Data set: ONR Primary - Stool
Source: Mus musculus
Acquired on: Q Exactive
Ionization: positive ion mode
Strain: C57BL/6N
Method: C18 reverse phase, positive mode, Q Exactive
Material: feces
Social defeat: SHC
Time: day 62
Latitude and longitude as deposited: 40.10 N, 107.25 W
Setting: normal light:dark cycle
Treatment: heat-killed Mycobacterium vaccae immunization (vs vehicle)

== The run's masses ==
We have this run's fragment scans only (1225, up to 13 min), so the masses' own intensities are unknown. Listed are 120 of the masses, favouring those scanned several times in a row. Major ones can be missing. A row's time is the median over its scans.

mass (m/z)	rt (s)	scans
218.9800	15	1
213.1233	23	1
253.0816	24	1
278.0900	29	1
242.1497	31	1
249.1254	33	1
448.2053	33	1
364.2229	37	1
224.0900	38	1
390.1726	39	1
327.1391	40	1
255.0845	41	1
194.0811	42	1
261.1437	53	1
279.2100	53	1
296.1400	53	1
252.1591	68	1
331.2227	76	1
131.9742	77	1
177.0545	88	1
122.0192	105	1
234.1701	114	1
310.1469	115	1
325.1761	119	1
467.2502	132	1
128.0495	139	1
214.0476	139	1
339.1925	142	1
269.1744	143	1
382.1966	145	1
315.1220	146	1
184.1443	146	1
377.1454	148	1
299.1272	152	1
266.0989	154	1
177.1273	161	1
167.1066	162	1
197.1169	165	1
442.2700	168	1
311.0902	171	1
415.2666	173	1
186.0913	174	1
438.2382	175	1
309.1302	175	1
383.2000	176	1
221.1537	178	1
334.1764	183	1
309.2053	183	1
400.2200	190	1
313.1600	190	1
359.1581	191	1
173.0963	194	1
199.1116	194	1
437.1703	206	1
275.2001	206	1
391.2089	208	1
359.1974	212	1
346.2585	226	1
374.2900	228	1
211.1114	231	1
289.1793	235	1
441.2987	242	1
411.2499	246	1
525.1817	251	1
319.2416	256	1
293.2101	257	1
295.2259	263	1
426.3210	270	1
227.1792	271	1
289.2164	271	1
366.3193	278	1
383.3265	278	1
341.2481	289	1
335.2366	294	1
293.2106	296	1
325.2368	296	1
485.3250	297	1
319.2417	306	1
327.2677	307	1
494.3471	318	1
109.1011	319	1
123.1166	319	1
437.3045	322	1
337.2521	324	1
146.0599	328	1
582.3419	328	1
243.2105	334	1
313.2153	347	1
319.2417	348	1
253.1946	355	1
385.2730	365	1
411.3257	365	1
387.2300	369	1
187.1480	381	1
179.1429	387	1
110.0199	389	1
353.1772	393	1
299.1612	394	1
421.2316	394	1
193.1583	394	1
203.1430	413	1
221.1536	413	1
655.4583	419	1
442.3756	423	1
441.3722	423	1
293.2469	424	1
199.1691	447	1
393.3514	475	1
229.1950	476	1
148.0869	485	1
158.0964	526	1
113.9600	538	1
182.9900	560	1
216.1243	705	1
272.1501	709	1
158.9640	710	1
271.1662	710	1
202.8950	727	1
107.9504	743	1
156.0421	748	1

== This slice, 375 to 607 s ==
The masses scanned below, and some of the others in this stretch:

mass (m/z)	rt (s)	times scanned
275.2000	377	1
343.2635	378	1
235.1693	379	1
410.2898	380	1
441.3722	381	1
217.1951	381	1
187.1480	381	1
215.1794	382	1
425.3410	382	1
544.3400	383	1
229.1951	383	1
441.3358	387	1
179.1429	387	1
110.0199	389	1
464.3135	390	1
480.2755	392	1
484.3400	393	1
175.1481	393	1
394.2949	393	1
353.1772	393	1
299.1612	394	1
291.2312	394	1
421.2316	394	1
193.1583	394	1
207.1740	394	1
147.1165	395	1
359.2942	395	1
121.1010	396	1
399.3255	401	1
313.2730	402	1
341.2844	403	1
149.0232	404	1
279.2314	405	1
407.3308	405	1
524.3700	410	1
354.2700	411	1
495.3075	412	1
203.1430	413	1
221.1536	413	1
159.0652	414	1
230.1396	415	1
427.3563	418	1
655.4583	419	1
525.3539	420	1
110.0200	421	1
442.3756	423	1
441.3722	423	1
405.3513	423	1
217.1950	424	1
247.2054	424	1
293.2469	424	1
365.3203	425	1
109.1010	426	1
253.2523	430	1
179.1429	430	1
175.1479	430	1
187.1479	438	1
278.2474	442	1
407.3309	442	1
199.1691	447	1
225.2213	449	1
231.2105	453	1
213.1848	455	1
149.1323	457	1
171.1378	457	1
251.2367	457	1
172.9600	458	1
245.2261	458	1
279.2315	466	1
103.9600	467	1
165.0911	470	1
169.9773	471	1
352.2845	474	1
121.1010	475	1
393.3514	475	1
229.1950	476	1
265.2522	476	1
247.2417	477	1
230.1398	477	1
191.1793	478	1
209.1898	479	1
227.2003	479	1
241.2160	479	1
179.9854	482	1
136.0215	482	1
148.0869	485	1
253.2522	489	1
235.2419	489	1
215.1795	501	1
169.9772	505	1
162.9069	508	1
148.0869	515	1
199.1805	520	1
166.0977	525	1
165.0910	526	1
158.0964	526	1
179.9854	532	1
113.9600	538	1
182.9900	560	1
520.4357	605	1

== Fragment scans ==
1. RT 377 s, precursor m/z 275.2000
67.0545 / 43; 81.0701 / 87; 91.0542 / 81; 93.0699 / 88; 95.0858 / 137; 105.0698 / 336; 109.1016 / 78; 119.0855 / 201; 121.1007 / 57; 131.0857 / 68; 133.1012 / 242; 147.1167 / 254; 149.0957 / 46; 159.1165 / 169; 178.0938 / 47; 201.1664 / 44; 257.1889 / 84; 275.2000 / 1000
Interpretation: Ion formula C18H27O2+; adduct and structure open. (p = 1.00). Likely class: Fatty Acyls.
Annotated peaks: 275.2000 C18H27O2+ (precursor); 257.1889 C18H25O+ (H2O lost); 159.1165 C12H15+ (C6H12O2 lost); 149.0957 C10H13O+ (C8H14O lost); 147.1167 C11H15+ (C7H12O2 lost); 133.1012 C10H13+ (C8H14O2 lost); 131.0857 C10H11+ (C8H16O2 lost); 121.1007 C9H13+ (C9H14O2 lost); 119.0855 C9H11+ (C9H16O2 lost); 109.1016 C8H13+ (C10H14O2 lost); 105.0698 C8H9+ (C10H18O2 lost); 95.0858 C7H11+ (C11H16O2 lost); 93.0699 C7H9+ (C11H18O2 lost); 91.0542 C7H7+ (C11H20O2 lost); 81.0701 C6H9+ (C12H18O2 lost); 67.0545 C5H7+

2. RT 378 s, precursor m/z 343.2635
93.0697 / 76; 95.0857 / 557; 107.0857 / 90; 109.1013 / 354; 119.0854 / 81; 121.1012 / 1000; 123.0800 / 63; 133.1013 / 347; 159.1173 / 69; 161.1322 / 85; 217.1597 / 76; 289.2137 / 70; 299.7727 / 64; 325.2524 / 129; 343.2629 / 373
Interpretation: Best ion formula, uncertain: C23H35O2+. (p = 0.69).
Annotated peaks: 343.2629 C23H35O2+ (precursor); 325.2524 C23H33O+ (H2O lost); 161.1322 C12H17+ (C11H18O2 lost); 159.1173 C12H15+ (C11H20O2 lost); 133.1013 C10H13+; 123.0800 C8H11O+; 121.1012 C9H13+; 119.0854 C9H11+; 109.1013 C8H13+; 107.0857 C8H11+; 95.0857 C7H11+; 93.0697 C7H9+

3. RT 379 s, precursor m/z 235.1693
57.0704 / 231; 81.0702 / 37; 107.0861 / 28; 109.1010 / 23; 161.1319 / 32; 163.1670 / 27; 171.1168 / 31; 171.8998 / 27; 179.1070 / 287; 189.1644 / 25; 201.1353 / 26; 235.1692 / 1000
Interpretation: Ion formula C15H23O2+; adduct and structure open. (p = 1.00).
Annotated peaks: 235.1692 C15H23O2+ (precursor); 189.1644 C14H21+ (CH2O2 lost); 179.1070 C11H15O2+ (C4H8 lost); 171.1168 C13H15+; 161.1319 C12H17+ (C3H6O2 lost); 109.1010 C8H13+ (C7H10O2 lost); 107.0861 C8H11+ (C7H12O2 lost); 81.0702 C6H9+ (C9H14O2 lost); 57.0704 C4H9+ (C11H14O2 lost)

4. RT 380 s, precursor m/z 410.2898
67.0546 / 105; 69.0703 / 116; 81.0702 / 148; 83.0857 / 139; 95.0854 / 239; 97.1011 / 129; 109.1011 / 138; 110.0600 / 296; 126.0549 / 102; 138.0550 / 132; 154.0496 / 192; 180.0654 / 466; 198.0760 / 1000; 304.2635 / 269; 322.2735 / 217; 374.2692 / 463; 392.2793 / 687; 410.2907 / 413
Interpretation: Ion formula C23H40NO5+; adduct and structure open. (p = 0.96).
Annotated peaks: 410.2907 C23H40NO5+ (precursor); 392.2793 C23H38NO4+ (H2O lost); 374.2692 C23H36NO3+ (2 H2O lost); 322.2735 C20H36NO2+ (C3H4O3 lost); 304.2635 C20H34NO+ (C3H6O4 lost); 198.0760 C9H12NO4+; 180.0654 C9H10NO3+; 154.0496 C7H8NO3+; 138.0550 C7H8NO2+; 126.0549 C6H8NO2+; 110.0600 C6H8NO+; 109.1011 C8H13+; 97.1011 C7H13+; 95.0854 C7H11+; 83.0857 C6H11+; 81.0702 C6H9+; 69.0703 C5H9+; 67.0546 C5H7+

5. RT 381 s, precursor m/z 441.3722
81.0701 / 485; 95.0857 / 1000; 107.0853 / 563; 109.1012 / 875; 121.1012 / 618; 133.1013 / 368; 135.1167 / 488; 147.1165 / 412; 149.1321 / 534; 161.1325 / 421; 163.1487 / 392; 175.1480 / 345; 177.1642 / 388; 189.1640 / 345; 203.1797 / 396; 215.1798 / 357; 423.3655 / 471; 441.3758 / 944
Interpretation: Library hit: 22-Hydoxy-2-hopen-1-one; C30H48O2; [M+H]+; CC12CCC3C(C(C)(C)O)CCC3(C)C1CCC1C3(C)C(=O)C=CC(C)(C)C3CCC12C. Could also be Soyaspongenol C (CC1(C)C=CC2(C)CCC3(C)C(=CCC4C5(C)CCC(O)C(C)(CO)C5CCC43C)C2C1).
Annotated peaks: 441.3758 C30H49O2+ (precursor); 215.1798 C16H23+; 203.1797 C15H23+; 189.1640 C14H21+; 177.1642 C13H21+; 175.1480 C13H19+; 163.1487 C12H19+; 161.1325 C12H17+; 149.1321 C11H17+; 147.1165 C11H15+; 135.1167 C10H15+; 133.1013 C10H13+; 121.1012 C9H13+; 109.1012 C8H13+; 107.0853 C8H11+; 95.0857 C7H11+; 81.0701 C6H9+

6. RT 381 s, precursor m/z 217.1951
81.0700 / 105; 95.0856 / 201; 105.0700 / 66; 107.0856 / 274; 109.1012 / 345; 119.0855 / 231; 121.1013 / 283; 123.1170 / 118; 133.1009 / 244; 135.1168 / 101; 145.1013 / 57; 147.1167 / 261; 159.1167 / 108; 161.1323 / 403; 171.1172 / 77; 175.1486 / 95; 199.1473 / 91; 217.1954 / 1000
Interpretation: Ion formula C16H25+; adduct and structure open. (p = 1.00).
Annotated peaks: 217.1954 C16H25+ (precursor); 175.1486 C13H19+ (C3H6 lost); 161.1323 C12H17+ (C4H8 lost); 159.1167 C12H15+ (C4H10 lost); 147.1167 C11H15+ (C5H10 lost); 145.1013 C11H13+ (C5H12 lost); 135.1168 C10H15+ (C6H10 lost); 133.1009 C10H13+ (C6H12 lost); 123.1170 C9H15+ (C7H10 lost); 121.1013 C9H13+ (C7H12 lost); 119.0855 C9H11+ (C7H14 lost); 109.1012 C8H13+ (C8H12 lost); 107.0856 C8H11+ (C8H14 lost); 105.0700 C8H9+ (C8H16 lost); 95.0856 C7H11+ (C9H14 lost); 81.0700 C6H9+ (C10H16 lost)

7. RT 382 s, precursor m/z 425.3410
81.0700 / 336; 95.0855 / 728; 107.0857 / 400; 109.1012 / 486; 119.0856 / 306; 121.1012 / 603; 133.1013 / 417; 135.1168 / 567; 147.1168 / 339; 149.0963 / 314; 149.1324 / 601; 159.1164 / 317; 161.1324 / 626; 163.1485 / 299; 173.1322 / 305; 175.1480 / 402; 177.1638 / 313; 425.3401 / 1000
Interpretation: Ion formula C29H45O2+; adduct and structure open. (p = 1.00).
Annotated peaks: 425.3401 C29H45O2+ (precursor); 177.1638 C13H21+; 175.1480 C13H19+; 173.1322 C13H17+; 163.1485 C12H19+; 161.1324 C12H17+; 159.1164 C12H15+; 149.1324 C11H17+; 149.0963 C10H13O+; 147.1168 C11H15+; 135.1168 C10H15+; 133.1013 C10H13+; 121.1012 C9H13+; 119.0856 C9H11+; 109.1012 C8H13+; 107.0857 C8H11+; 95.0855 C7H11+; 81.0700 C6H9+

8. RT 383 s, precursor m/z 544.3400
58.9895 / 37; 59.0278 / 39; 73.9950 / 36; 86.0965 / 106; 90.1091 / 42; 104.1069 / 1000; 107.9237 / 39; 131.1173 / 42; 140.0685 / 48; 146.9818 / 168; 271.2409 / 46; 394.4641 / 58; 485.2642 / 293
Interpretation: C26H52NNaO7P+; most likely C26H52NO7P as [M+Na]+. No structure assigned. (p = 0.96). Likely class: Glycerophospholipids.
Annotated peaks: 485.2642 C23H43NaO7P+ (C3H9N lost); 271.2409 C20H31+; 146.9818 C2H5NaO4P+; 140.0685 C5H11NNaO2+; 104.1069 C5H14NO+; 86.0965 C5H12N+

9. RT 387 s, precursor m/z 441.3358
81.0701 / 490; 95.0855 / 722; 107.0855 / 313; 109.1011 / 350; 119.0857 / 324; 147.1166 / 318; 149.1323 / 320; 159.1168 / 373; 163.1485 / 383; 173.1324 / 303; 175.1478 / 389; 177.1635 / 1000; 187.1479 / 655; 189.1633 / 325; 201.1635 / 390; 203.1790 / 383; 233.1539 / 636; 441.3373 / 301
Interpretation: Level 3: related to the [M+H-H2O]+ ion of 24-oxocholesterol (LMST01010133), CC(C)C(=O)CCC(C)C1CCC2C3CC=C4CC(O)CCC4(C)C3CCC12C, with +C2H2O2 (+58.0055 Da). That gives C29H45O3+. The formula is firmer than the structure.
Annotated peaks: 441.3373 C29H45O3+ (precursor); 233.1539 C15H21O2+; 203.1790 C15H23+; 201.1635 C15H21+; 189.1633 C14H21+; 187.1479 C14H19+; 177.1635 C13H21+; 175.1478 C13H19+; 173.1324 C13H17+; 163.1485 C12H19+; 159.1168 C12H15+; 149.1323 C11H17+; 147.1166 C11H15+; 119.0857 C9H11+; 109.1011 C8H13+; 107.0855 C8H11+; 95.0855 C7H11+; 81.0701 C6H9+

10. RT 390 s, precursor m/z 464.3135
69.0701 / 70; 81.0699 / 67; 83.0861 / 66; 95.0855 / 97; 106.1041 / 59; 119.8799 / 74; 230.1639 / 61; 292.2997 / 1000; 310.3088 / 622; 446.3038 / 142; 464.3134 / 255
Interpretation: Lipid LPE O-18:2 (C23H46NO6P, [M+H]+); chains and positions are not fixed. (p = 0.94).
Annotated peaks: 464.3134 C23H47NO6P+ (precursor); 446.3038 C23H45NO5P+ (H2O lost); 292.2997 C20H38N+ (C3H9O6P lost); 95.0855 C7H11+; 83.0861 C6H11+; 81.0699 C6H9+; 69.0701 C5H9+

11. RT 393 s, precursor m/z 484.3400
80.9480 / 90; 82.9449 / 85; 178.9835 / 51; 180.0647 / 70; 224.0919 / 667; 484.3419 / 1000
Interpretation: Tentative formulas, best first: C23H51NO7P+ 0.24; C30H46NO4+ 0.08.

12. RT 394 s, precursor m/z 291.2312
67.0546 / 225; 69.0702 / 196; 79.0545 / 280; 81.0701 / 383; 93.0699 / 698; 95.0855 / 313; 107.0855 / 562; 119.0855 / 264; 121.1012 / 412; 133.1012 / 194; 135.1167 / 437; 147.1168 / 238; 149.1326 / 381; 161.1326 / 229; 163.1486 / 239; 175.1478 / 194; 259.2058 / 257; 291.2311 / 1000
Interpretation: Ion formula C19H31O2+; adduct and structure open. (p = 1.00). Likely class: Fatty Acyls.
Annotated peaks: 291.2311 C19H31O2+ (precursor); 259.2058 C18H27O+ (CH4O lost); 175.1478 C13H19+ (C6H12O2 lost); 163.1486 C12H19+ (C7H12O2 lost); 161.1326 C12H17+ (C7H14O2 lost); 149.1326 C11H17+ (C8H14O2 lost); 147.1168 C11H15+ (C8H16O2 lost); 135.1167 C10H15+ (C9H16O2 lost); 133.1012 C10H13+ (C9H18O2 lost); 121.1012 C9H13+ (C10H18O2 lost); 119.0855 C9H11+ (C10H20O2 lost); 107.0855 C8H11+ (C11H20O2 lost); 95.0855 C7H11+ (C12H20O2 lost); 93.0699 C7H9+ (C12H22O2 lost); 81.0701 C6H9+; 79.0545 C6H7+; 69.0702 C5H9+; 67.0546 C5H7+

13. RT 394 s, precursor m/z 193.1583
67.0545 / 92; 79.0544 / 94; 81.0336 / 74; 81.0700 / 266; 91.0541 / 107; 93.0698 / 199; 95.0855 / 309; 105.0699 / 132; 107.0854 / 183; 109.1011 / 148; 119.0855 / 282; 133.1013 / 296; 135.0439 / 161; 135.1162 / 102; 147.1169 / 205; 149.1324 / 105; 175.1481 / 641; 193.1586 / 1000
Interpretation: Ion formula C13H21O+; adduct and structure open. (p = 1.00).
Annotated peaks: 193.1586 C13H21O+ (precursor); 175.1481 C13H19+ (H2O lost); 149.1324 C11H17+ (C2H4O lost); 147.1169 C11H15+ (C2H6O lost); 135.1162 C10H15+ (C3H6O lost); 133.1013 C10H13+ (C3H8O lost); 119.0855 C9H11+ (C4H10O lost); 109.1011 C8H13+ (C5H8O lost); 107.0854 C8H11+ (C5H10O lost); 105.0699 C8H9+ (C5H12O lost); 95.0855 C7H11+ (C6H10O lost); 93.0698 C7H9+ (C6H12O lost); 91.0541 C7H7+ (C6H14O lost); 81.0700 C6H9+ (C7H12O lost); 81.0336 C5H5O+ (C8H16 lost); 79.0544 C6H7+ (C7H14O lost); 67.0545 C5H7+ (C8H14O lost)

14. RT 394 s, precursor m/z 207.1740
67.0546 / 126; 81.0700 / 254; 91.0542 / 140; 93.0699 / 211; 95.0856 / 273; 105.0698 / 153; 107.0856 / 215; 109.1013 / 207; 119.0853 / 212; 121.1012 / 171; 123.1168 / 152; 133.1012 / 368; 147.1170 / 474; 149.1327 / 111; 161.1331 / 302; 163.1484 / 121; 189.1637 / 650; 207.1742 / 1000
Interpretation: Ion formula C14H23O+; adduct and structure open. (p = 1.00).
Annotated peaks: 207.1742 C14H23O+ (precursor); 189.1637 C14H21+ (H2O lost); 163.1484 C12H19+ (C2H4O lost); 161.1331 C12H17+ (C2H6O lost); 149.1327 C11H17+ (C3H6O lost); 147.1170 C11H15+ (C3H8O lost); 133.1012 C10H13+ (C4H10O lost); 123.1168 C9H15+ (C5H8O lost); 121.1012 C9H13+ (C5H10O lost); 119.0853 C9H11+ (C5H12O lost); 109.1013 C8H13+ (C6H10O lost); 107.0856 C8H11+ (C6H12O lost); 105.0698 C8H9+ (C6H14O lost); 95.0856 C7H11+ (C7H12O lost); 93.0699 C7H9+ (C7H14O lost); 91.0542 C7H7+ (C7H16O lost); 81.0700 C6H9+ (C8H14O lost); 67.0546 C5H7+ (C9H16O lost)

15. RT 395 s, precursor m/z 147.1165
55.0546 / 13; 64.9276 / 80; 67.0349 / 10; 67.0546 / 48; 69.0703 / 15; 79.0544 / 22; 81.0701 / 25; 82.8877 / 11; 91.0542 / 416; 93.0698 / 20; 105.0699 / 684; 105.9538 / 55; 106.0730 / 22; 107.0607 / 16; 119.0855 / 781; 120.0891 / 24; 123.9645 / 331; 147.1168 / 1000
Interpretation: Ion formula C11H15+; adduct and structure open. (p = 1.00).
Annotated peaks: 147.1168 C11H15+ (precursor); 119.0855 C9H11+ (C2H4 lost); 105.0699 C8H9+ (C3H6 lost); 91.0542 C7H7+ (C4H8 lost); 67.0546 C5H7+ (C6H8 lost)

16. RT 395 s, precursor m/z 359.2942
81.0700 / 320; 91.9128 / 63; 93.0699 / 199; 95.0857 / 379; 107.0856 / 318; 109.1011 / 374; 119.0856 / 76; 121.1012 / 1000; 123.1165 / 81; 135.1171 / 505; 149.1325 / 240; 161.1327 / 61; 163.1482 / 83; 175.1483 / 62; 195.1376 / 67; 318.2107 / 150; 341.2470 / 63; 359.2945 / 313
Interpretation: Ion formula C24H39O2+; adduct and structure open. (p = 1.00). Likely class: Steroids and steroid derivatives.
Annotated peaks: 359.2945 C24H39O2+ (precursor); 195.1376 C12H19O2+ (C12H20 lost); 175.1483 C13H19+ (C11H20O2 lost); 163.1482 C12H19+ (C12H20O2 lost); 161.1327 C12H17+ (C12H22O2 lost); 149.1325 C11H17+; 135.1171 C10H15+; 123.1165 C9H15+; 121.1012 C9H13+; 119.0856 C9H11+; 109.1011 C8H13+; 107.0856 C8H11+; 95.0857 C7H11+; 93.0699 C7H9+; 81.0700 C6H9+

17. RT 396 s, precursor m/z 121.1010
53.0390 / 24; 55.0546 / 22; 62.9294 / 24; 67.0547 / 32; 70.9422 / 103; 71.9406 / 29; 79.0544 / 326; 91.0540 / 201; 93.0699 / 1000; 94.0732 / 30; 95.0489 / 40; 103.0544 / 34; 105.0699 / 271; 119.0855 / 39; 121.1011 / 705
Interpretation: Ion formula C9H13+; adduct and structure open. (p = 1.00).
Annotated peaks: 121.1011 C9H13+ (precursor); 105.0699 C8H9+ (CH4 lost); 93.0699 C7H9+ (C2H4 lost); 91.0540 C7H7+ (C2H6 lost); 79.0544 C6H7+ (C3H6 lost)

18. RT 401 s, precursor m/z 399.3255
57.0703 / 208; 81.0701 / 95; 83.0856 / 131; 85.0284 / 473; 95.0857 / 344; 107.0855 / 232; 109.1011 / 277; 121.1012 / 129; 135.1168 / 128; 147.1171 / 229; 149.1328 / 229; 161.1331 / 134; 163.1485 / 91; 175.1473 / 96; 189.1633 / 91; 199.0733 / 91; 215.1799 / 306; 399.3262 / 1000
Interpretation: Ion formula C27H43O2+; adduct and structure open. (p = 1.00). Likely class: Steroids and steroid derivatives.
Annotated peaks: 399.3262 C27H43O2+ (precursor); 215.1799 C16H23+ (C11H20O2 lost); 189.1633 C14H21+; 175.1473 C13H19+; 163.1485 C12H19+; 161.1331 C12H17+; 149.1328 C11H17+; 147.1171 C11H15+; 135.1168 C10H15+; 121.1012 C9H13+; 109.1011 C8H13+; 107.0855 C8H11+; 95.0857 C7H11+; 85.0284 C4H5O2+; 83.0856 C6H11+; 81.0701 C6H9+; 57.0703 C4H9+

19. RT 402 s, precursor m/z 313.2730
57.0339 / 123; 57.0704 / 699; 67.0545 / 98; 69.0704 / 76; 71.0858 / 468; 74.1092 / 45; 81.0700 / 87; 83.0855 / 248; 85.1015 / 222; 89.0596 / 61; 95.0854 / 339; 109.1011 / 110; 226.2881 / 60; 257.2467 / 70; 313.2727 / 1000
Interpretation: Ion formula C19H37O3+; adduct and structure open. (p = 1.00). Likely class: Glycerolipids.
Annotated peaks: 313.2727 C19H37O3+ (precursor); 257.2467 C16H33O2+ (C3H4O lost); 109.1011 C8H13+; 95.0854 C7H11+; 85.1015 C6H13+; 83.0855 C6H11+; 81.0700 C6H9+; 71.0858 C5H11+; 69.0704 C5H9+; 67.0545 C5H7+; 57.0704 C4H9+; 57.0339 C3H5O+

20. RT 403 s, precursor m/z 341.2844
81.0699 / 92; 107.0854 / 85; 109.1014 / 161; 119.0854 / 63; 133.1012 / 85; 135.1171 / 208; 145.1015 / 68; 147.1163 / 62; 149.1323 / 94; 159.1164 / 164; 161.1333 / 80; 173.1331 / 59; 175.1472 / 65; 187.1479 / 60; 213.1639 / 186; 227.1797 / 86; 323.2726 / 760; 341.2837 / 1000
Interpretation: Ion formula C24H37O+; adduct and structure open. (p = 1.00). Likely class: Steroids and steroid derivatives.
Annotated peaks: 341.2837 C24H37O+ (precursor); 323.2726 C24H35+ (H2O lost); 227.1797 C17H23+ (C7H14O lost); 213.1639 C16H21+ (C8H16O lost); 187.1479 C14H19+ (C10H18O lost); 175.1472 C13H19+ (C11H18O lost); 173.1331 C13H17+ (C11H20O lost); 161.1333 C12H17+ (C12H20O lost); 159.1164 C12H15+ (C12H22O lost); 149.1323 C11H17+ (C13H20O lost); 147.1163 C11H15+ (C13H22O lost); 145.1015 C11H13+ (C13H24O lost); 135.1171 C10H15+; 133.1012 C10H13+; 119.0854 C9H11+; 109.1014 C8H13+; 107.0854 C8H11+; 81.0699 C6H9+
Ranked candidates: 0.04 CC(CCC=O)C1CCC2C3CCC4CC(O)CCC4(C)C3=CCC12C as [M+H-H2O]+; 0.03 CC(=O)CCCC1CCC2C3CC=C4CC(O)CCC4(C)C3CCC12C as [M+H-H2O]+; 0.03 Lithocholic acid, CC(CCC(=O)O)C1CCC2C3CCC4CC(O)CCC4(C)C3CCC12C as [M+H-2H2O]+; 0.90 something else

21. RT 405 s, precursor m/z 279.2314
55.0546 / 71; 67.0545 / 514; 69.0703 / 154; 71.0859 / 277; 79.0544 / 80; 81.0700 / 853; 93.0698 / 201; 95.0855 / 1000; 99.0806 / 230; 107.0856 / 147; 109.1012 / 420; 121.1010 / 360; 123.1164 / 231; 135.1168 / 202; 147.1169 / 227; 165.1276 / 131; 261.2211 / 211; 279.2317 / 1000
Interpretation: Ion formula C18H31O2+; adduct and structure open. (p = 1.00). Likely class: Fatty Acyls.
Annotated peaks: 279.2317 C18H31O2+ (precursor); 261.2211 C18H29O+ (H2O lost); 165.1276 C11H17O+ (C7H14O lost); 147.1169 C11H15+ (C7H16O2 lost); 135.1168 C10H15+ (C8H16O2 lost); 123.1164 C9H15+ (C9H16O2 lost); 121.1010 C9H13+ (C9H18O2 lost); 109.1012 C8H13+ (C10H18O2 lost); 107.0856 C8H11+ (C10H20O2 lost); 99.0806 C6H11O+ (C12H20O lost); 95.0855 C7H11+ (C11H20O2 lost); 93.0698 C7H9+ (C11H22O2 lost); 81.0700 C6H9+ (C12H22O2 lost); 79.0544 C6H7+; 71.0859 C5H11+; 69.0703 C5H9+; 67.0545 C5H7+; 55.0546 C4H7+

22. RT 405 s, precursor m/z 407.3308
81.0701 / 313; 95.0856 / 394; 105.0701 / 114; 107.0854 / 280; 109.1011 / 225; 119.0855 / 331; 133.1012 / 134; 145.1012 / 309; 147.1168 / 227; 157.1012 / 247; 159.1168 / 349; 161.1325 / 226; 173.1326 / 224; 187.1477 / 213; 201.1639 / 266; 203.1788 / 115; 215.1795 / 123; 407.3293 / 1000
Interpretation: Ion formula C29H43O+; adduct and structure open. (p = 0.94). Likely class: Prenol lipids.
Annotated peaks: 407.3293 C29H43O+ (precursor); 215.1795 C16H23+ (C13H20O lost); 203.1788 C15H23+; 201.1639 C15H21+; 187.1477 C14H19+; 173.1326 C13H17+; 161.1325 C12H17+; 159.1168 C12H15+; 157.1012 C12H13+; 147.1168 C11H15+; 145.1012 C11H13+; 133.1012 C10H13+; 119.0855 C9H11+; 109.1011 C8H13+; 107.0854 C8H11+; 105.0701 C8H9+; 95.0856 C7H11+; 81.0701 C6H9+

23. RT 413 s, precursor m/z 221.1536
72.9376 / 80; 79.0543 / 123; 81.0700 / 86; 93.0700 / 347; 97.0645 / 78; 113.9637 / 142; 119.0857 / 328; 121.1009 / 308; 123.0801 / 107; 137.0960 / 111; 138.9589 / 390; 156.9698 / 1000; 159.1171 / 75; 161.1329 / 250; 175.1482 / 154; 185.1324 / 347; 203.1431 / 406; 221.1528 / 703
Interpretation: Ion formula C14H21O2+; adduct and structure open. A better scan would help confirm this. (p = 0.98).
Annotated peaks: 221.1528 C14H21O2+ (precursor); 203.1431 C14H19O+ (H2O lost); 185.1324 C14H17+ (2 H2O lost); 175.1482 C13H19+ (CH2O2 lost); 161.1329 C12H17+ (C2H4O2 lost); 159.1171 C12H15+ (C2H6O2 lost); 137.0960 C9H13O+ (C5H8O lost); 123.0801 C8H11O+ (C6H10O lost); 121.1009 C9H13+ (C5H8O2 lost); 119.0857 C9H11+ (C5H10O2 lost); 97.0645 C6H9O+ (C8H12O lost); 93.0700 C7H9+ (C7H12O2 lost); 81.0700 C6H9+ (C8H12O2 lost); 79.0543 C6H7+ (C8H14O2 lost)

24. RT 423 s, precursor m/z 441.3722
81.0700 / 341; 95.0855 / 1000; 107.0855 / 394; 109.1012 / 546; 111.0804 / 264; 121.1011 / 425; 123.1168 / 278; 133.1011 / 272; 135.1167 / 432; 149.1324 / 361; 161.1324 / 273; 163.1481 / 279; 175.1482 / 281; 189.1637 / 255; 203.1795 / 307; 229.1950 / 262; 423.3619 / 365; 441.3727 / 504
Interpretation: Ion formula C30H49O2+; adduct and structure open. (p = 1.00). Likely class: Prenol lipids.
Annotated peaks: 441.3727 C30H49O2+ (precursor); 423.3619 C30H47O+ (H2O lost); 229.1950 C17H25+; 203.1795 C15H23+; 189.1637 C14H21+; 175.1482 C13H19+; 163.1481 C12H19+; 161.1324 C12H17+; 149.1324 C11H17+; 135.1167 C10H15+; 133.1011 C10H13+; 123.1168 C9H15+; 121.1011 C9H13+; 111.0804 C7H11O+; 109.1012 C8H13+; 107.0855 C8H11+; 95.0855 C7H11+; 81.0700 C6H9+

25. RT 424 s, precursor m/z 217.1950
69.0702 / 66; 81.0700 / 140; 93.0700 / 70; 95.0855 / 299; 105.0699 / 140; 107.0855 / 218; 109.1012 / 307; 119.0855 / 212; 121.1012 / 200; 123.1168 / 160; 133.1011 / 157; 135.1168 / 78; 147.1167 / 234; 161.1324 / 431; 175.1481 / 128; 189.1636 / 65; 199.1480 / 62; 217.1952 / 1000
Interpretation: Ion formula C16H25+; adduct and structure open. (p = 1.00).
Annotated peaks: 217.1952 C16H25+ (precursor); 189.1636 C14H21+ (C2H4 lost); 175.1481 C13H19+ (C3H6 lost); 161.1324 C12H17+ (C4H8 lost); 147.1167 C11H15+ (C5H10 lost); 135.1168 C10H15+ (C6H10 lost); 133.1011 C10H13+ (C6H12 lost); 123.1168 C9H15+ (C7H10 lost); 121.1012 C9H13+ (C7H12 lost); 119.0855 C9H11+ (C7H14 lost); 109.1012 C8H13+ (C8H12 lost); 107.0855 C8H11+ (C8H14 lost); 105.0699 C8H9+ (C8H16 lost); 95.0855 C7H11+ (C9H14 lost); 93.0700 C7H9+ (C9H16 lost); 81.0700 C6H9+ (C10H16 lost); 69.0702 C5H9+ (C11H16 lost)

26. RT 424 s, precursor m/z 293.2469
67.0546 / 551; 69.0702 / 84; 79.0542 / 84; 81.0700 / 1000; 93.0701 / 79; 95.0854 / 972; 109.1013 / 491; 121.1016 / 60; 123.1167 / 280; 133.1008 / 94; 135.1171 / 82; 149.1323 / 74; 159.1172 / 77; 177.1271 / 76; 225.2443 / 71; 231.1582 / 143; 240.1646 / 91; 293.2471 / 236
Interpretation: Ion formula C19H33O2+; adduct and structure open. (p = 1.00). Likely class: Fatty Acyls.
Annotated peaks: 293.2471 C19H33O2+ (precursor); 177.1271 C12H17O+ (C7H16O lost); 159.1172 C12H15+; 149.1323 C11H17+ (C8H16O2 lost); 135.1171 C10H15+ (C9H18O2 lost); 133.1008 C10H13+ (C9H20O2 lost); 123.1167 C9H15+ (C10H18O2 lost); 121.1016 C9H13+ (C10H20O2 lost); 109.1013 C8H13+ (C11H20O2 lost); 95.0854 C7H11+ (C12H22O2 lost); 93.0701 C7H9+; 81.0700 C6H9+; 79.0542 C6H7+; 69.0702 C5H9+; 67.0546 C5H7+

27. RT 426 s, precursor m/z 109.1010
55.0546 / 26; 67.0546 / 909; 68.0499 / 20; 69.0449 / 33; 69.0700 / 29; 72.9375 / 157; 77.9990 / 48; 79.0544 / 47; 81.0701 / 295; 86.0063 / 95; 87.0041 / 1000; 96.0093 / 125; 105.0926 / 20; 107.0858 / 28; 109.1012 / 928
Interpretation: Ion formula C8H13+; adduct and structure open.

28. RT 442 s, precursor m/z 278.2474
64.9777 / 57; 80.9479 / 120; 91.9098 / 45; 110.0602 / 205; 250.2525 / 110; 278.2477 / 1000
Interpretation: Ion formula C18H32NO+; adduct and structure open. (p = 0.96).
Annotated peaks: 278.2477 C18H32NO+ (precursor); 250.2525 C17H32N+ (CO lost); 110.0602 C6H8NO+ (C12H24 lost)
Ranked candidates for C18H31NO [M+H]+: 0.27 4-dodecoxyaniline, CCCCCCCCCCCCOc1ccc(N)cc1; 0.03 3-dodecoxyaniline, CCCCCCCCCCCCOc1cccc(N)c1; 0.70 something else

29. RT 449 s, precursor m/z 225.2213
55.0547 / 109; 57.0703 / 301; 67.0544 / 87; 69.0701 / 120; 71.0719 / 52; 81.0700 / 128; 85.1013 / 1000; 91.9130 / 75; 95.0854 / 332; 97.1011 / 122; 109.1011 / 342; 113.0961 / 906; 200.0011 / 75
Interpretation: Ion formula C15H29O+; adduct and structure open. (p = 0.99).
Annotated peaks: 113.0961 C7H13O+ (C8H16 lost); 109.1011 C8H13+ (C7H16O lost); 97.1011 C7H13+ (C8H16O lost); 95.0854 C7H11+ (C8H18O lost); 85.1013 C6H13+ (C9H16O lost); 81.0700 C6H9+ (C9H20O lost); 69.0701 C5H9+ (C10H20O lost); 67.0544 C5H7+ (C10H22O lost); 57.0703 C4H9+ (C11H20O lost); 55.0547 C4H7+ (C11H22O lost)

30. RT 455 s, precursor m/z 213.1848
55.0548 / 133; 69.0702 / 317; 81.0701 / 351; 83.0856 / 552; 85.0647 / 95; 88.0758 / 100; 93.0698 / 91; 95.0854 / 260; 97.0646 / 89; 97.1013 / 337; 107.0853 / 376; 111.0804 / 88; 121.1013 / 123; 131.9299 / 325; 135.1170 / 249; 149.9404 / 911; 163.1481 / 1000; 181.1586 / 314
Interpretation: Ion formula C13H25O2+; adduct and structure open. (p = 0.94).
Annotated peaks: 181.1586 C12H21O+ (CH4O lost); 163.1481 C12H19+; 135.1170 C10H15+; 111.0804 C7H11O+ (C6H14O lost); 107.0853 C8H11+; 97.1013 C7H13+ (C6H12O2 lost); 97.0646 C6H9O+ (C7H16O lost); 95.0854 C7H11+ (C6H14O2 lost); 93.0698 C7H9+; 85.0647 C5H9O+ (C8H16O lost); 83.0856 C6H11+ (C7H14O2 lost); 81.0701 C6H9+ (C7H16O2 lost); 69.0702 C5H9+ (C8H16O2 lost); 55.0548 C4H7+ (C9H18O2 lost)

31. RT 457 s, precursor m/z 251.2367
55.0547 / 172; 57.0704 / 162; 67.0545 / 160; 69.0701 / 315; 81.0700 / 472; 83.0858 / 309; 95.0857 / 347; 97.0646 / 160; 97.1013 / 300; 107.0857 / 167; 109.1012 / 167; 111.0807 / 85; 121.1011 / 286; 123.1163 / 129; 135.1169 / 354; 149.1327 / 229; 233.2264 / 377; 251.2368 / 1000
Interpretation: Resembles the [M+H-H2O]+ spectrum of FA 16:1 (m/z 237.2213); the precursor differs by +CH2. That gives C17H31O+. Reads as one more CH2 (methylated form or homolog).
Annotated peaks: 251.2368 C17H31O+ (precursor); 233.2264 C17H29+ (H2O lost); 149.1327 C11H17+ (C6H14O lost); 135.1169 C10H15+ (C7H16O lost); 123.1163 C9H15+ (C8H16O lost); 121.1011 C9H13+ (C8H18O lost); 111.0807 C7H11O+ (C10H20 lost); 109.1012 C8H13+ (C9H18O lost); 107.0857 C8H11+ (C9H20O lost); 97.1013 C7H13+ (C10H18O lost); 97.0646 C6H9O+ (C11H22 lost); 95.0857 C7H11+ (C10H20O lost); 83.0858 C6H11+ (C11H20O lost); 81.0700 C6H9+ (C11H22O lost); 69.0701 C5H9+ (C12H22O lost); 67.0545 C5H7+ (C12H24O lost); 57.0704 C4H9+ (C13H22O lost); 55.0547 C4H7+ (C13H24O lost)

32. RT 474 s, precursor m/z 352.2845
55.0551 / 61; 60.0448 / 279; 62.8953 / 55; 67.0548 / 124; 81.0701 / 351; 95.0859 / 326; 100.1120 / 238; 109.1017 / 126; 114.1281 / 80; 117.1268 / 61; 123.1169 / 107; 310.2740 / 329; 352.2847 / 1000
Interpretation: Ion formula C21H38NO3+; adduct and structure open. (p = 0.99).
Annotated peaks: 352.2847 C21H38NO3+ (precursor); 310.2740 C19H36NO2+ (C2H2O lost); 123.1169 C9H15+; 117.1268 C7H17O+; 114.1281 C7H16N+; 109.1017 C8H13+; 100.1120 C6H14N+; 95.0859 C7H11+; 81.0701 C6H9+; 67.0548 C5H7+; 60.0448 C2H6NO+; 55.0551 C4H7+

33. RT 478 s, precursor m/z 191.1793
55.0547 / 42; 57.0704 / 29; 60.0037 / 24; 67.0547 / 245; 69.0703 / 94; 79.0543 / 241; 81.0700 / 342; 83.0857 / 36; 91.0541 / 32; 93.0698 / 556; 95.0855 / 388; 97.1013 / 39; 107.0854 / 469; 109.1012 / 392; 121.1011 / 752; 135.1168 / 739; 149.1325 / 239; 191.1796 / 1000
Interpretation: Ion formula C14H23+; adduct and structure open. (p = 1.00).
Annotated peaks: 191.1796 C14H23+ (precursor); 149.1325 C11H17+ (C3H6 lost); 135.1168 C10H15+ (C4H8 lost); 121.1011 C9H13+ (C5H10 lost); 109.1012 C8H13+ (C6H10 lost); 107.0854 C8H11+ (C6H12 lost); 97.1013 C7H13+ (C7H10 lost); 95.0855 C7H11+ (C7H12 lost); 93.0698 C7H9+ (C7H14 lost); 91.0541 C7H7+ (C7H16 lost); 83.0857 C6H11+ (C8H12 lost); 81.0700 C6H9+ (C8H14 lost); 79.0543 C6H7+ (C8H16 lost); 69.0703 C5H9+ (C9H14 lost); 67.0547 C5H7+ (C9H16 lost); 55.0547 C4H7+ (C10H16 lost)

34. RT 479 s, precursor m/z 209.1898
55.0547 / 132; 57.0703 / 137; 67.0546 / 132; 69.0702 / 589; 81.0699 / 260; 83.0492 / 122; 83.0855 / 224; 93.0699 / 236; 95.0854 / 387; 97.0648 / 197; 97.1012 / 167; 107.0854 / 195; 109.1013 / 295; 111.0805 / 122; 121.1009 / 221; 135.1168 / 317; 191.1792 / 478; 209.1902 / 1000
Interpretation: Ion formula C14H25O+; adduct and structure open. (p = 1.00). Likely class: Fatty Acyls.
Annotated peaks: 209.1902 C14H25O+ (precursor); 191.1792 C14H23+ (H2O lost); 135.1168 C10H15+ (C4H10O lost); 121.1009 C9H13+ (C5H12O lost); 111.0805 C7H11O+ (C7H14 lost); 109.1013 C8H13+ (C6H12O lost); 107.0854 C8H11+ (C6H14O lost); 97.1012 C7H13+ (C7H12O lost); 97.0648 C6H9O+ (C8H16 lost); 95.0854 C7H11+ (C7H14O lost); 93.0699 C7H9+ (C7H16O lost); 83.0855 C6H11+ (C8H14O lost); 83.0492 C5H7O+ (C9H18 lost); 81.0699 C6H9+ (C8H16O lost); 69.0702 C5H9+ (C9H16O lost); 67.0546 C5H7+ (C9H18O lost); 57.0703 C4H9+ (C10H16O lost); 55.0547 C4H7+ (C10H18O lost)

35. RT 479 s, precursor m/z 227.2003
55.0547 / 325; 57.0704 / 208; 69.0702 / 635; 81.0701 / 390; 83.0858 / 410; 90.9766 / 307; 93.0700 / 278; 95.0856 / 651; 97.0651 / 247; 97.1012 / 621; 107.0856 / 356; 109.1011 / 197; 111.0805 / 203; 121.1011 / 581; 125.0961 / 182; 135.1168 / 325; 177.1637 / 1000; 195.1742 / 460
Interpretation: Ion formula C14H27O2+; adduct and structure open. (p = 1.00). Likely class: Fatty Acyls.
Annotated peaks: 195.1742 C13H23O+ (CH4O lost); 177.1637 C13H21+; 125.0961 C8H13O+ (C6H14O lost); 121.1011 C9H13+; 111.0805 C7H11O+ (C7H16O lost); 109.1011 C8H13+ (C6H14O2 lost); 107.0856 C8H11+; 97.1012 C7H13+ (C7H14O2 lost); 97.0651 C6H9O+ (C8H18O lost); 95.0856 C7H11+ (C7H16O2 lost); 93.0700 C7H9+; 83.0858 C6H11+ (C8H16O2 lost); 81.0701 C6H9+ (C8H18O2 lost); 69.0702 C5H9+ (C9H18O2 lost); 57.0704 C4H9+ (C10H18O2 lost); 55.0547 C4H7+ (C10H20O2 lost)

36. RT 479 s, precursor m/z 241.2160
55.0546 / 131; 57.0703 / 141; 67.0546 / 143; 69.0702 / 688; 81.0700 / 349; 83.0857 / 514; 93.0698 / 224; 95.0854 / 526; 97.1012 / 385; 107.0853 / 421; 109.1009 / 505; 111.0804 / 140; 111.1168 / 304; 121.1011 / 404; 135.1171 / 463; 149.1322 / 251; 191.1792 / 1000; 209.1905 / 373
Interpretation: C15H29O2+; most likely C15H28O2 as [M+H]+. No structure assigned. (p = 0.76). Likely class: Fatty Acyls.
Annotated peaks: 209.1905 C14H25O+ (CH4O lost); 191.1792 C14H23+; 121.1011 C9H13+; 111.1168 C8H15+ (C7H14O2 lost); 111.0804 C7H11O+ (C8H18O lost); 109.1009 C8H13+ (C7H16O2 lost); 107.0853 C8H11+; 97.1012 C7H13+ (C8H16O2 lost); 95.0854 C7H11+ (C8H18O2 lost); 93.0698 C7H9+; 83.0857 C6H11+ (C9H18O2 lost); 81.0700 C6H9+ (C9H20O2 lost); 69.0702 C5H9+ (C10H20O2 lost); 67.0546 C5H7+ (C10H22O2 lost); 57.0703 C4H9+ (C11H20O2 lost); 55.0546 C4H7+ (C11H22O2 lost)

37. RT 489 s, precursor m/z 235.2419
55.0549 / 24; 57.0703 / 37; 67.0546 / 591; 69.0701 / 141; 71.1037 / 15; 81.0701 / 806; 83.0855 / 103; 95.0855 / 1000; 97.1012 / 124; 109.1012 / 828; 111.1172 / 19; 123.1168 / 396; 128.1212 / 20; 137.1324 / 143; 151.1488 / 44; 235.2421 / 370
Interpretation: Ion formula C17H31+; adduct and structure open. (p = 1.00).
Annotated peaks: 235.2421 C17H31+ (precursor); 151.1488 C11H19+ (C6H12 lost); 137.1324 C10H17+ (C7H14 lost); 123.1168 C9H15+ (C8H16 lost); 109.1012 C8H13+ (C9H18 lost); 97.1012 C7H13+ (C10H18 lost); 95.0855 C7H11+ (C10H20 lost); 83.0855 C6H11+ (C11H20 lost); 81.0701 C6H9+ (C11H22 lost); 69.0701 C5H9+ (C12H22 lost); 67.0546 C5H7+ (C12H24 lost)
Ranked candidates: 0.07 heptadeca-8,10-dien-7-ol, CCCCCCC=CC=CC(O)CCCCCC as [M+H-H2O]+; 0.07 heptadeca-9,11-dien-8-ol, CCCCCC=CC=CC(O)CCCCCCC as [M+H-H2O]+; 0.07 heptadeca-7,9-dien-6-ol, CCCCCCCC=CC=CC(O)CCCCC as [M+H-H2O]+; 0.07 3Z,6Z,9Z-Heptadecatriene, CCC=CCC=CCC=CCCCCCCC as [M+H]+; 0.72 something else

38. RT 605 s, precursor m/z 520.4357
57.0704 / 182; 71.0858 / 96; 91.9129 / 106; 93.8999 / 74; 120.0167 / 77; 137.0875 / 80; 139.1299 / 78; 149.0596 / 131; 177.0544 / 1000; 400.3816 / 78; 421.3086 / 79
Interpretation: C32H58NO4+; most likely C32H54O4 as [M+NH4]+. No structure assigned. (p = 0.95).
Annotated peaks: 177.0544 C10H9O3+; 149.0596 C9H9O2+; 71.0858 C5H11+; 57.0704 C4H9+

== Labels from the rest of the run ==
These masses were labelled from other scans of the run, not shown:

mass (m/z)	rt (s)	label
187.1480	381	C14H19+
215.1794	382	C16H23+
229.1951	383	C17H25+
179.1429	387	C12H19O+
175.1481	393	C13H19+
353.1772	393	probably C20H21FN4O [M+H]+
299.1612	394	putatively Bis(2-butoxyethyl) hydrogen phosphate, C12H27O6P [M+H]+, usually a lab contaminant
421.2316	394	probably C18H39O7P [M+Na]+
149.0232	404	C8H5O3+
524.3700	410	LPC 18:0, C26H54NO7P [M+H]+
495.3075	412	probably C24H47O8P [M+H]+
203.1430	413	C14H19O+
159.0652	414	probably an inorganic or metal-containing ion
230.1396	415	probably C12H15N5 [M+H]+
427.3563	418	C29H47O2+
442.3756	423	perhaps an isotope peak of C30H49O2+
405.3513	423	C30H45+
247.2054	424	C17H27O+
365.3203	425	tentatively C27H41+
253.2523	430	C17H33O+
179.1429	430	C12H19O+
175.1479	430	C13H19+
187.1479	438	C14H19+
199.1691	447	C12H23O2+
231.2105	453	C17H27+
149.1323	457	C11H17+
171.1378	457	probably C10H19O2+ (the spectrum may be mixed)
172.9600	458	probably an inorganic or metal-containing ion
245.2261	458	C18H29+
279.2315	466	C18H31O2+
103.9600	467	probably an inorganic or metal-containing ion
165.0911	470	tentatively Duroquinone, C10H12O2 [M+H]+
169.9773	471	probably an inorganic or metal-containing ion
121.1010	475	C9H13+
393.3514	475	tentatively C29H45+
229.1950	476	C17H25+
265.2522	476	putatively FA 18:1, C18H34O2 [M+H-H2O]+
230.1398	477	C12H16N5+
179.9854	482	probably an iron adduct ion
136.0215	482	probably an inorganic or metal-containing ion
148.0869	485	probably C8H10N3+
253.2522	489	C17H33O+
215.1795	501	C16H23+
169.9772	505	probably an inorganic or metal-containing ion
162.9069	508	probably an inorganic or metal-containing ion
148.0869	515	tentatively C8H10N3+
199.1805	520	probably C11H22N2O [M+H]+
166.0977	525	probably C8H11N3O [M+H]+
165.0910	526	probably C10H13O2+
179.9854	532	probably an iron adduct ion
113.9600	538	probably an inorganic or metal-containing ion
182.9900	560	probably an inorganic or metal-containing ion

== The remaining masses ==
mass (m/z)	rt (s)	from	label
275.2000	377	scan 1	C18H27O2+
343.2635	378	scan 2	tentatively C23H35O2+
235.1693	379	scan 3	C15H23O2+
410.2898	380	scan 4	C23H40NO5+
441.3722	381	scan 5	putatively 22-Hydoxy-2-hopen-1-one or an isomer, C30H48O2 [M+H]+
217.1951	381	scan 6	C16H25+
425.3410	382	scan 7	C29H45O2+
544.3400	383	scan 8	probably C26H52NO7P [M+Na]+
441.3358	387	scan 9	C29H45O3+
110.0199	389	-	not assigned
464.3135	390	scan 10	LPE O-18:2, C23H46NO6P [M+H]+
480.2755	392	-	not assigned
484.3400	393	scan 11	not assigned
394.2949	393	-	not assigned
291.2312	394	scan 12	C19H31O2+
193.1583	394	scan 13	C13H21O+
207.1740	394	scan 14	C14H23O+
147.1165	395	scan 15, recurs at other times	C11H15+ (perhaps background, or a peak's tail)
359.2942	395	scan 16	C24H39O2+
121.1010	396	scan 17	C9H13+
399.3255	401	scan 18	C27H43O2+
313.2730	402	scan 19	C19H37O3+
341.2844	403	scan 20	C24H37O+
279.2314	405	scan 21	C18H31O2+
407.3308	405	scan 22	C29H43O+
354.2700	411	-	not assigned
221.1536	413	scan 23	probably C14H21O2+
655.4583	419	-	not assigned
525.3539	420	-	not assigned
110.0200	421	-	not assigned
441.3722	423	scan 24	C30H49O2+
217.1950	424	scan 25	C16H25+
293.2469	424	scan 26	C19H33O2+
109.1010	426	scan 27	probably C8H13+
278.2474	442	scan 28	C18H32NO+
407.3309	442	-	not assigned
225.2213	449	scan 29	C15H29O+
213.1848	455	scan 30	C13H25O2+
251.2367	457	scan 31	C17H31O+
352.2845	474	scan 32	C21H38NO3+
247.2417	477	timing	probably [M+H-2H2O]+ of the molecule that gives 265.2522 (putatively FA 18:1)
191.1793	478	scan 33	C14H23+
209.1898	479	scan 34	C14H25O+
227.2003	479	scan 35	C14H27O2+
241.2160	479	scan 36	probably C15H28O2 [M+H]+
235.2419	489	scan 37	C17H31+
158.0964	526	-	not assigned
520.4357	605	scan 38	probably C32H54O4 [M+NH4]+

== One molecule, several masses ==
- At 476 s, 2 masses probably come from one molecule, putatively FA 18:1 (C18H34O2): 265.2522 [M+H-H2O]+ and 247.2417 [M+H-2H2O]+.